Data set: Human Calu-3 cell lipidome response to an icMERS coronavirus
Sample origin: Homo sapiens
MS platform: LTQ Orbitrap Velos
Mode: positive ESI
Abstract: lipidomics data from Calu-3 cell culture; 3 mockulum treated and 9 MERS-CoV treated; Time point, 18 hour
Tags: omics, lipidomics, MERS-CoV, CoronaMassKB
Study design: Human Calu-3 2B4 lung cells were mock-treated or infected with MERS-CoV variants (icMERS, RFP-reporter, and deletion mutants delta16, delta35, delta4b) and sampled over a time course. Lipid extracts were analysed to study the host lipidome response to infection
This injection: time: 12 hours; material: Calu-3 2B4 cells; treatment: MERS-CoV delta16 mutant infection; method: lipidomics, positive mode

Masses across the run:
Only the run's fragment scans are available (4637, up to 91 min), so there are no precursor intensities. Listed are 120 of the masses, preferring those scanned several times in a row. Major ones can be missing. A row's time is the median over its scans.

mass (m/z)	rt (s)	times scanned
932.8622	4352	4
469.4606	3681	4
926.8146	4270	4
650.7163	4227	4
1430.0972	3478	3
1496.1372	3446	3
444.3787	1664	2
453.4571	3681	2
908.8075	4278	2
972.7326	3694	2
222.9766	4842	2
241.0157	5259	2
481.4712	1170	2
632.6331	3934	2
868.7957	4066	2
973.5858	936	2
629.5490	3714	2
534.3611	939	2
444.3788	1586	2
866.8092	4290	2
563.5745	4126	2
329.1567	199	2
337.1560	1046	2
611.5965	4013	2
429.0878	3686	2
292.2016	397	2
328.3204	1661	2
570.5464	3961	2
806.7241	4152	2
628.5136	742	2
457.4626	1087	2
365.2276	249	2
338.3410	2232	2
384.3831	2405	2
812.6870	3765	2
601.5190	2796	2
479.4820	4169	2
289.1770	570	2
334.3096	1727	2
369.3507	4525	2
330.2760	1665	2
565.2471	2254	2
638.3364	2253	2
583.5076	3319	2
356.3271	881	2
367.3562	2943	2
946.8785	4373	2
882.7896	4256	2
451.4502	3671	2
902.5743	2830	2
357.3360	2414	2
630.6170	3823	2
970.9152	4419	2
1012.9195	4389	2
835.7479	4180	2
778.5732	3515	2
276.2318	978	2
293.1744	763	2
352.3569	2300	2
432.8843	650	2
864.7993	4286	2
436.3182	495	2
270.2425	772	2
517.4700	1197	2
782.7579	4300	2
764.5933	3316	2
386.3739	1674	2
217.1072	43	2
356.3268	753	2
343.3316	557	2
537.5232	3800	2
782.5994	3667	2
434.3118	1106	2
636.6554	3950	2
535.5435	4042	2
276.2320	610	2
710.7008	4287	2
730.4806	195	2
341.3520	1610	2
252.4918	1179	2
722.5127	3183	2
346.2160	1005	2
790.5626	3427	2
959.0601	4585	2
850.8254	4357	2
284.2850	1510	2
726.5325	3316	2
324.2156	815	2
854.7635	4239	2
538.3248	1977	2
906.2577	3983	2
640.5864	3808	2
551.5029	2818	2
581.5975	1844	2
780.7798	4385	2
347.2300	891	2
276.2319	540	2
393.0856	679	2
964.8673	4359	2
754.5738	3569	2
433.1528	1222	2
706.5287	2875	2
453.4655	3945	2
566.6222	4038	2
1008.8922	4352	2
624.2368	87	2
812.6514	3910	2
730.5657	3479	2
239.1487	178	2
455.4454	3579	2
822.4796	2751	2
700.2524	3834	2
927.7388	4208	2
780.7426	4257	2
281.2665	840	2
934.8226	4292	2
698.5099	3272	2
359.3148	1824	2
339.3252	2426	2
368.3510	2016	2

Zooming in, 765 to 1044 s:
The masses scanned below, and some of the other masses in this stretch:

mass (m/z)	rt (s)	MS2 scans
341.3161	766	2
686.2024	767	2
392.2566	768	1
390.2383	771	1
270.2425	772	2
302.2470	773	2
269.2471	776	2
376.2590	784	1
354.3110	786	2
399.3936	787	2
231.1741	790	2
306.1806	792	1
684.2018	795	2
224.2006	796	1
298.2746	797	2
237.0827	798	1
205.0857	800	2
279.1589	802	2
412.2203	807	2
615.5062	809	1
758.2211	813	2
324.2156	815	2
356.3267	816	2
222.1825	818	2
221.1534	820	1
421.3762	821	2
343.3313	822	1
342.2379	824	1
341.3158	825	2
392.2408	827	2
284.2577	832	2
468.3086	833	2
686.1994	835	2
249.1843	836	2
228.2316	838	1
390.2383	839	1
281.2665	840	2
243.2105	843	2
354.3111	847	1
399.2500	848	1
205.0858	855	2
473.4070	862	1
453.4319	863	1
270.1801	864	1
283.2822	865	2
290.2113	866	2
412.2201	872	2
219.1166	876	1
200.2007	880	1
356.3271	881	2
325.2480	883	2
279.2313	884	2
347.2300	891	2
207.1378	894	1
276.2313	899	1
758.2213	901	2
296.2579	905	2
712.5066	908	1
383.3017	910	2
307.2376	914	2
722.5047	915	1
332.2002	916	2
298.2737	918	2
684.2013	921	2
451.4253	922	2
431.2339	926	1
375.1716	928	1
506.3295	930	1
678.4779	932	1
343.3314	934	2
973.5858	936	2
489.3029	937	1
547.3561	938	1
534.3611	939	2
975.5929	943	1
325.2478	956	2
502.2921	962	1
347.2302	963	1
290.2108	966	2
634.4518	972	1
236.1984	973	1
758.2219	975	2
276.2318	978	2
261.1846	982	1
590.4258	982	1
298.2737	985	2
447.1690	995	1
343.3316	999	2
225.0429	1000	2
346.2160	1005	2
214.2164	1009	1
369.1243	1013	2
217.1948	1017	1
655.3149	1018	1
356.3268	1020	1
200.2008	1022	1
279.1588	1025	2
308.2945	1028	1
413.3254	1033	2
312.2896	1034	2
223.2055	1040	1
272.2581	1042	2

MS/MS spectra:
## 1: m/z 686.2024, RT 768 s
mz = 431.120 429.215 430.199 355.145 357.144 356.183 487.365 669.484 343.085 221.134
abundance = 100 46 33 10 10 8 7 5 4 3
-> Reads as siloxane background ion. A better scan would help confirm this.

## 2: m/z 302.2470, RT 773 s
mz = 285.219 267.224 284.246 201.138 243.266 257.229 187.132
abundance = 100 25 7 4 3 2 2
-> Best ion formula, uncertain: C20H32NO+. A better scan would help confirm this.

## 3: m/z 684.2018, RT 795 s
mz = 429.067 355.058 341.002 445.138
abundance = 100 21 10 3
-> Reads as siloxane background ion. A better scan would help confirm this.

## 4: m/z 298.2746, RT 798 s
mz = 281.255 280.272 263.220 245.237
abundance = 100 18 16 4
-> Best ion formula, uncertain: C18H36NO2+. A better scan would help confirm this. Some main peaks are unassigned, so the spectrum may be mixed.

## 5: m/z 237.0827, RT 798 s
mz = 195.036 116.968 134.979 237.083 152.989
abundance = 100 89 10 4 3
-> Reads as inorganic or metal-containing ion.

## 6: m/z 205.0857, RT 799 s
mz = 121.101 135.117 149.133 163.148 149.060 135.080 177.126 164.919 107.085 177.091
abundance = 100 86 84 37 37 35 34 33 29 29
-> Best ion formula, uncertain: C12H13O3+.

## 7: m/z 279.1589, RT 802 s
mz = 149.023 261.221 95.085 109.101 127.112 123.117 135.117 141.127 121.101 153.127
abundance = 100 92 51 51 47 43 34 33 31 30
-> C16H23O4+; most likely C16H22O4 as [M+H]+. No structure assigned. Likely class: Benzene and substituted derivatives.
Assigned peaks: 95.085 C7H11+ loss of C9H12O4 | 109.101 C8H13+ loss of C8H10O4 | 121.101 C9H13+ loss of C7H10O4 | 123.117 C9H15+ loss of C7H8O4 | 127.112 C8H15O+ loss of C8H8O3 | 135.117 C10H15+ loss of C6H8O4 | 141.127 C9H17O+ loss of C7H6O3 | 149.023 C8H5O3+ loss of C8H18O | 153.127 C10H17O+ loss of C6H6O3

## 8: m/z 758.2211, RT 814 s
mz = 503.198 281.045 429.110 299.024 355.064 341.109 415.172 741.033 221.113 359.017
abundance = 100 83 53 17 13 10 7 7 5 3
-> Reads as siloxane background ion. A better scan would help confirm this.

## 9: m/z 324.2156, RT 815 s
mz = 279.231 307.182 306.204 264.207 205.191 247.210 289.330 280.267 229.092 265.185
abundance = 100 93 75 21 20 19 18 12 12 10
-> Best ion formula, uncertain: C18H30NO4+. A better scan would help confirm this. Some main peaks are unassigned, so the spectrum may be mixed.

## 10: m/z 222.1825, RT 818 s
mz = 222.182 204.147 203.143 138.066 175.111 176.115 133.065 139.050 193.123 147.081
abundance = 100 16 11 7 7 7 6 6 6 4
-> Composition C12H25NNaO+; not identified further. This ion alone may not settle the call.

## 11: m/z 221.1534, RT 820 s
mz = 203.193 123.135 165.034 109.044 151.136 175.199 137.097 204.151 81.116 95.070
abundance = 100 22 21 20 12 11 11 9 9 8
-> Composition C14H21O2+; not identified further. A better scan would help confirm this. Some main peaks are unassigned, so the spectrum may be mixed.

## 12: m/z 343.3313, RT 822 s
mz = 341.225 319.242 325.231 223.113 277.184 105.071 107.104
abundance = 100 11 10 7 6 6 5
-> Best ion formula, uncertain: C20H43N2O2+. A better scan would help confirm this.

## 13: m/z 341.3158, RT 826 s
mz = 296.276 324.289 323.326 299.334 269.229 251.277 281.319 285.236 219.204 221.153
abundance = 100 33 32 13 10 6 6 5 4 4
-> Best ion formula, uncertain: C20H41N2O2+.

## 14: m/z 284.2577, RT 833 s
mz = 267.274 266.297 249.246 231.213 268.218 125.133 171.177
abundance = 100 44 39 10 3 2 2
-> Best ion formula, uncertain: C17H34NO2+. Some main peaks are unassigned, so the spectrum may be mixed.

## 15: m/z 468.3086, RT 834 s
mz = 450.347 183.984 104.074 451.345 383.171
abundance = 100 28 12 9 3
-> Best ion formula, uncertain: C22H47NO7P+. A better scan would help confirm this. Some main peaks are unassigned, so the spectrum may be mixed.

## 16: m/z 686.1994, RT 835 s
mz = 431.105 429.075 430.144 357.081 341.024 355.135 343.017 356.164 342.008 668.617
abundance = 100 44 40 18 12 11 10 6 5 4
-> Reads as siloxane background ion. A better scan would help confirm this.

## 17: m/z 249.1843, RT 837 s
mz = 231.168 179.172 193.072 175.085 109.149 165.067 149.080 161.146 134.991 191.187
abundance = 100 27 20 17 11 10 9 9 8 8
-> Composition C16H25O2+; not identified further. A better scan would help confirm this. Some main peaks are unassigned, so the spectrum may be mixed.

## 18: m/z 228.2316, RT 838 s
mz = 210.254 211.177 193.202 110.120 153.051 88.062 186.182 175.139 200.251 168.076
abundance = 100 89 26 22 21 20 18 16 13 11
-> Best ion formula, uncertain: C14H30NO+. A better scan would help confirm this. Some main peaks are unassigned, so the spectrum may be mixed.

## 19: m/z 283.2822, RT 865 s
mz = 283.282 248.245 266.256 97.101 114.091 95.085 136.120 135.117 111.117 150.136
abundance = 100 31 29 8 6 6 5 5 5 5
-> Composition C18H36NO+; not identified further. The selected precursor is its M+1 isotope peak.

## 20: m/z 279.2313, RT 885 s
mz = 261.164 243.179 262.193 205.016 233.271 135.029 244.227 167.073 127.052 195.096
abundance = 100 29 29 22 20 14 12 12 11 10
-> Composition C18H31O2+; not identified further. A better scan would help confirm this. Some main peaks are unassigned, so the spectrum may be mixed.

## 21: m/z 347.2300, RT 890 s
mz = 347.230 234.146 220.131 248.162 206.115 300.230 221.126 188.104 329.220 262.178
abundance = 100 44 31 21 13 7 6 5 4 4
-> Best ion formula, uncertain: C18H32N2NaO3+.
Assigned peaks: 188.104 C10H15NNaO+ loss of C8H17NO2 | 206.115 C10H17NNaO2+ loss of C8H15NO | 220.131 C11H19NNaO2+ loss of C7H13NO | 221.126 C10H18N2NaO2+ loss of C8H14O | 234.146 C12H21NNaO2+ loss of C6H11NO | 248.162 C13H23NNaO2+ loss of C5H9NO | 262.178 C14H25NNaO2+ loss of C4H7NO | 329.220 C18H30N2NaO2+ loss of H2O | 347.230 C18H32N2NaO3+ precursor

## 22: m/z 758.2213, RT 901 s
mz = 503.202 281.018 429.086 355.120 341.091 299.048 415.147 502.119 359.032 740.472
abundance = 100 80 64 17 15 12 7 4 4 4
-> Reads as siloxane background ion. A better scan would help confirm this.

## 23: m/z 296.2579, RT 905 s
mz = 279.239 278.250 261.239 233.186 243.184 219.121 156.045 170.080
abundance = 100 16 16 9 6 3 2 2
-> Composition C18H34NO2+; not identified further. A better scan would help confirm this. Some main peaks are unassigned, so the spectrum may be mixed.

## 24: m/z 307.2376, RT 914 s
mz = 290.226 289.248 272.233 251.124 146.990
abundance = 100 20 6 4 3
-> Composition C18H31N2O2+; not identified further. A better scan would help confirm this. Some main peaks are unassigned, so the spectrum may be mixed.

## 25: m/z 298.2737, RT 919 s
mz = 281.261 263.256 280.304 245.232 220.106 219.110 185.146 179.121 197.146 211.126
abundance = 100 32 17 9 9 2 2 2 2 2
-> Best ion formula, uncertain: C18H36NO2+. Some main peaks are unassigned, so the spectrum may be mixed.

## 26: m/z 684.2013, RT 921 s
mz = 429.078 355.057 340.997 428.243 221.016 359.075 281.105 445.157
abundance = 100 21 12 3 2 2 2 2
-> Reads as siloxane background ion. A better scan would help confirm this.

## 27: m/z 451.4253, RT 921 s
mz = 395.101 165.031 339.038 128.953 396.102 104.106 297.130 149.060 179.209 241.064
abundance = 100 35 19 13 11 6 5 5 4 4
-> Best ion formula, uncertain: C28H55N2O2+. This ion alone may not settle the call. Some main peaks are unassigned, so the spectrum may be mixed.

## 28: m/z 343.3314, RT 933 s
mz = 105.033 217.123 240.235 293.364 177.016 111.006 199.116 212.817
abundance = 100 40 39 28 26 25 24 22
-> C20H43N2O2+; most likely C20H42N2O2 as [M+H]+. No structure assigned.

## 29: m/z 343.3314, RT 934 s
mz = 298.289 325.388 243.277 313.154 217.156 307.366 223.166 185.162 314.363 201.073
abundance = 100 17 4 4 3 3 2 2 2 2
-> Best ion formula, uncertain: C20H43N2O2+.

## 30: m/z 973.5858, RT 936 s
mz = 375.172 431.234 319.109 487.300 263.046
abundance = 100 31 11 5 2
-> Best ion formula, uncertain: C58H87O8P2+.
Assigned peaks: 319.109 C17H20O4P+ | 375.172 C21H28O4P+ | 431.234 C25H36O4P+ | 487.300 C36H39O+

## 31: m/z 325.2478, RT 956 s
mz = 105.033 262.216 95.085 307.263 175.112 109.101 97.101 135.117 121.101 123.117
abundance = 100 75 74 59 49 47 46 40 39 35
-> Candidate ion formulas, none certain: C18H33N2O3+ 0.56. The first would be C18H32N2O3 as [M+H]+. Under C18H33N2O3+: assigned product ions: 262.216 C17H28NO+, 175.112 C12H15O+, 135.117 C10H15+, 123.117 C9H15+, 121.101 C9H13+, 109.101 C8H13+, 105.033 C7H5O+, 97.101 C7H13+, 95.085 C7H11+. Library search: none.

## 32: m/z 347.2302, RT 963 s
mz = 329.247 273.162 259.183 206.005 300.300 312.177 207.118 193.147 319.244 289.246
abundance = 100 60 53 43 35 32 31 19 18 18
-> Composition C18H32N2NaO3+; not identified further. A better scan would help confirm this.

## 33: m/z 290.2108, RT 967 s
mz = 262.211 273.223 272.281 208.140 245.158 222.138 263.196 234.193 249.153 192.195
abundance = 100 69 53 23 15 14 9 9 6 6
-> Best ion formula, uncertain: C18H28NO2+. Some main peaks are unassigned, so the spectrum may be mixed.

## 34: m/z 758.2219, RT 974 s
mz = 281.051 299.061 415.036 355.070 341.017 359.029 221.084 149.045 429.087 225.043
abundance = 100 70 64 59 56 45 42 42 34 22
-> Small ions: 149.045 C5H9O5+. No confident formula. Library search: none.

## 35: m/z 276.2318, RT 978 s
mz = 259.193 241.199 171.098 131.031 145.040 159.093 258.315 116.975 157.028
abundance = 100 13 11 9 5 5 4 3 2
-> Composition C18H30NO+; not identified further. A better scan would help confirm this.

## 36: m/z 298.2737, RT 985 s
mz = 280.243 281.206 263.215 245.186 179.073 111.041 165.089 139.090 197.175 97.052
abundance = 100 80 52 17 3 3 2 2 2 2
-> Composition C18H36NO2+; not identified further. A better scan would help confirm this. Some main peaks are unassigned, so the spectrum may be mixed.

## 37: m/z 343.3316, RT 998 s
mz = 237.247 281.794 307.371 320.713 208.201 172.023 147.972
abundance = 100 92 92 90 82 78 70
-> Best ion formula, uncertain: C20H43N2O2+.

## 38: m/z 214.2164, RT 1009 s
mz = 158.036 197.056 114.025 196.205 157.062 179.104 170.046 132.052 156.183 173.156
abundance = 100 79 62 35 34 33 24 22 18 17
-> Losses from the precursor: H2O to 196.205. No confident formula. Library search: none.

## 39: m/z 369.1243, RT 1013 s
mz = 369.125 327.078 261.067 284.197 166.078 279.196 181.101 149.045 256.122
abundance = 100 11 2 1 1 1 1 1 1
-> Best ion formula, uncertain: C21H22O4P+. Likely class: Organic phosphoric acids and derivatives.
Assigned peaks: 166.078 C13H10+• | 181.101 C14H13+ loss of C7H9O4P | 261.067 C14H14O3P+ loss of C7H8O | 327.078 C18H16O4P+ loss of C3H6 | 369.125 C21H22O4P+ precursor

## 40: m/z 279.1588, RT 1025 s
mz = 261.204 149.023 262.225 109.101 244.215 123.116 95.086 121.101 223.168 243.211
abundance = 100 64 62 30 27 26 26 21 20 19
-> C16H23O4+; most likely C16H22O4 as [M+H]+. No structure assigned.

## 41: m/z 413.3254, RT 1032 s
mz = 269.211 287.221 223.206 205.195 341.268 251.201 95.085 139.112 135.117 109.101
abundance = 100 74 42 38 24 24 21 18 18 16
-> Best ion formula, uncertain: C24H45O5+.
Assigned peaks: 95.085 C7H11+ | 109.101 C8H13+ | 135.117 C10H15+ | 139.112 C9H15O+ | 205.195 C15H25+ | 223.206 C15H27O+ loss of C9H18O4 | 251.201 C16H27O2+ loss of C8H18O3 | 269.211 C16H29O3+ loss of C8H16O2 | 287.221 C16H31O4+ loss of C8H14O | 341.268 C20H37O4+ loss of C4H8O

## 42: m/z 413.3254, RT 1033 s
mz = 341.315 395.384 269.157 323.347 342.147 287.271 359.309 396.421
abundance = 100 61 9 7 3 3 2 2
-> Best ion formula, uncertain: C24H45O5+. A better scan would help confirm this. Some main peaks are unassigned, so the spectrum may be mixed.

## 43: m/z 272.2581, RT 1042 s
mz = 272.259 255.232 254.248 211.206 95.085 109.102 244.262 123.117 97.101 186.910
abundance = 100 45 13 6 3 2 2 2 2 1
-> C16H34NO2+; most likely C16H33NO2 as [M+H]+. No structure assigned.
Assigned peaks: 95.085 C7H11+ | 97.101 C7H13+ loss of C9H21NO2 | 109.102 C8H13+ | 123.117 C9H15+ | 211.206 C14H27O+ loss of C2H7NO | 254.248 C16H32NO+ loss of H2O | 255.232 C16H31O2+ loss of NH3 | 272.259 C16H34NO2+ precursor
Possible structures for C16H33NO2 [M+H]+ (probability): 17% Myristoyl Ethanolamide, CCCCCCCCCCCCCC(=O)NCCO | 83% other

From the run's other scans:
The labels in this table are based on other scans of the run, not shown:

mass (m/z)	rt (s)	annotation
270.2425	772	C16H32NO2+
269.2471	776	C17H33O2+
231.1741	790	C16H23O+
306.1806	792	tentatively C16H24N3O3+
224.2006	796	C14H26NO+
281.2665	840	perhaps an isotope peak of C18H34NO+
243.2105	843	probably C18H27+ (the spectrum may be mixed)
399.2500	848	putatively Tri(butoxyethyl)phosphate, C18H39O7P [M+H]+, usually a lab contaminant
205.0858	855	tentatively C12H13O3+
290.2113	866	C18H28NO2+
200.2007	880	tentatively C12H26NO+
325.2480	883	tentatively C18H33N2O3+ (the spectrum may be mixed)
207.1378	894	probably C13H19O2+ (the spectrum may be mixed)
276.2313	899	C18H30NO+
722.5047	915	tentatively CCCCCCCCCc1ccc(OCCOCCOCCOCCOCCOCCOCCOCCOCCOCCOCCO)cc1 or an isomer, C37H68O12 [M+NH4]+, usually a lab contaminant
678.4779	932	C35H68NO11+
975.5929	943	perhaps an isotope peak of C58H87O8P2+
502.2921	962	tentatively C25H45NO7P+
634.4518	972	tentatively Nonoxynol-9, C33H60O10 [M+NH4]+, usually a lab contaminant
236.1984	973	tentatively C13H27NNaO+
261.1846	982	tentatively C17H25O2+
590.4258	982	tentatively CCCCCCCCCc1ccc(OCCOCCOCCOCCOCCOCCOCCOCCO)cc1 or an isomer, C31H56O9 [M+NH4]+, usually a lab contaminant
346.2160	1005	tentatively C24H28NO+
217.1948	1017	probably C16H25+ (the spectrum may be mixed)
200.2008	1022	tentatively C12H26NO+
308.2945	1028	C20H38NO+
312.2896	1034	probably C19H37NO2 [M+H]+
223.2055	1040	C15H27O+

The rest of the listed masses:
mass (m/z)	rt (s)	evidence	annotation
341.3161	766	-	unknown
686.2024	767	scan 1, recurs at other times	probably a siloxane background ion (perhaps background, or a peak's tail)
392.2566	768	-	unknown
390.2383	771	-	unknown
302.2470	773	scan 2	tentatively C20H32NO+
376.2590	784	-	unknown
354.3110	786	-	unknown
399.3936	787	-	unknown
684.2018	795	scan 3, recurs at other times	probably a siloxane background ion (perhaps background, or a peak's tail)
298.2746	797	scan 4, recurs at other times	tentatively C18H36NO2+ (the spectrum may be mixed) (perhaps background, or a peak's tail)
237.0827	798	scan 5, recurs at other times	probably an inorganic or metal-containing ion (perhaps background, or a peak's tail)
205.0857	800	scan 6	tentatively C12H13O3+
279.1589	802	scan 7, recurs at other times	probably C16H22O4 [M+H]+ (perhaps background, or a peak's tail)
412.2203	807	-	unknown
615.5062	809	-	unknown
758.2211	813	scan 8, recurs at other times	probably a siloxane background ion (perhaps background, or a peak's tail)
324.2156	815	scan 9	tentatively C18H30NO4+ (the spectrum may be mixed)
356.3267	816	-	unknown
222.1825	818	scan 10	probably C12H25NNaO+
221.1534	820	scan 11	probably C14H21O2+ (the spectrum may be mixed)
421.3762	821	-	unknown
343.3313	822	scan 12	tentatively C20H43N2O2+
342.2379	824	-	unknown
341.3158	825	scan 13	tentatively C20H41N2O2+
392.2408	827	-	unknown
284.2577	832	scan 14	tentatively C17H34NO2+ (the spectrum may be mixed)
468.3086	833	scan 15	tentatively C22H47NO7P+ (the spectrum may be mixed)
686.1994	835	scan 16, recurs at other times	probably a siloxane background ion (perhaps background, or a peak's tail)
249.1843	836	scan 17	probably C16H25O2+ (the spectrum may be mixed)
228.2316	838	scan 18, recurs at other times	tentatively C14H30NO+ (the spectrum may be mixed) (perhaps background, or a peak's tail)
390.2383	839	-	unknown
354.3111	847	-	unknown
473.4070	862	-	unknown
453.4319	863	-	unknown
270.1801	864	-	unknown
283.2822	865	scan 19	perhaps an isotope peak of C18H36NO+
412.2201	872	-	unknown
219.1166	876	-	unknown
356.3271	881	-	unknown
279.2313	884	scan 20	probably C18H31O2+ (the spectrum may be mixed)
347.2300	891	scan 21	tentatively C18H32N2NaO3+
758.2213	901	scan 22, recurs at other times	probably a siloxane background ion (perhaps background, or a peak's tail)
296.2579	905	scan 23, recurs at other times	probably C18H34NO2+ (the spectrum may be mixed) (perhaps background, or a peak's tail)
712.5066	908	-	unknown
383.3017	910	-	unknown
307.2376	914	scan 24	probably C18H31N2O2+ (the spectrum may be mixed)
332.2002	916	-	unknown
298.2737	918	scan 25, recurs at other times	tentatively C18H36NO2+ (the spectrum may be mixed) (perhaps background, or a peak's tail)
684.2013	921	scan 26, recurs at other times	probably a siloxane background ion (perhaps background, or a peak's tail)
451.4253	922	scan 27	tentatively C28H55N2O2+ (the spectrum may be mixed)
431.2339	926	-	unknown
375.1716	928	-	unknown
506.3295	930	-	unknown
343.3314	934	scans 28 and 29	probably C20H42N2O2 [M+H]+
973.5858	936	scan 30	tentatively C58H87O8P2+
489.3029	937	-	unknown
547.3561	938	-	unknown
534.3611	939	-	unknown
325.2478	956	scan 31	unknown
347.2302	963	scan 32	probably C18H32N2NaO3+
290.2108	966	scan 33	tentatively C18H28NO2+ (the spectrum may be mixed)
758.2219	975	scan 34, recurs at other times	unknown (perhaps background, or a peak's tail)
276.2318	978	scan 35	probably C18H30NO+
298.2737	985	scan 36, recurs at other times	probably C18H36NO2+ (the spectrum may be mixed) (perhaps background, or a peak's tail)
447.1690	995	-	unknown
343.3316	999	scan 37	tentatively C20H43N2O2+
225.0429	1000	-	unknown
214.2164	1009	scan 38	unknown
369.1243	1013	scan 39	tentatively C21H22O4P+
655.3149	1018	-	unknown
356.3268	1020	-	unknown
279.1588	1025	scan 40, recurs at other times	probably C16H22O4 [M+H]+ (perhaps background, or a peak's tail)
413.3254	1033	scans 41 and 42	tentatively C24H45O5+
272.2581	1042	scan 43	probably C16H33NO2 [M+H]+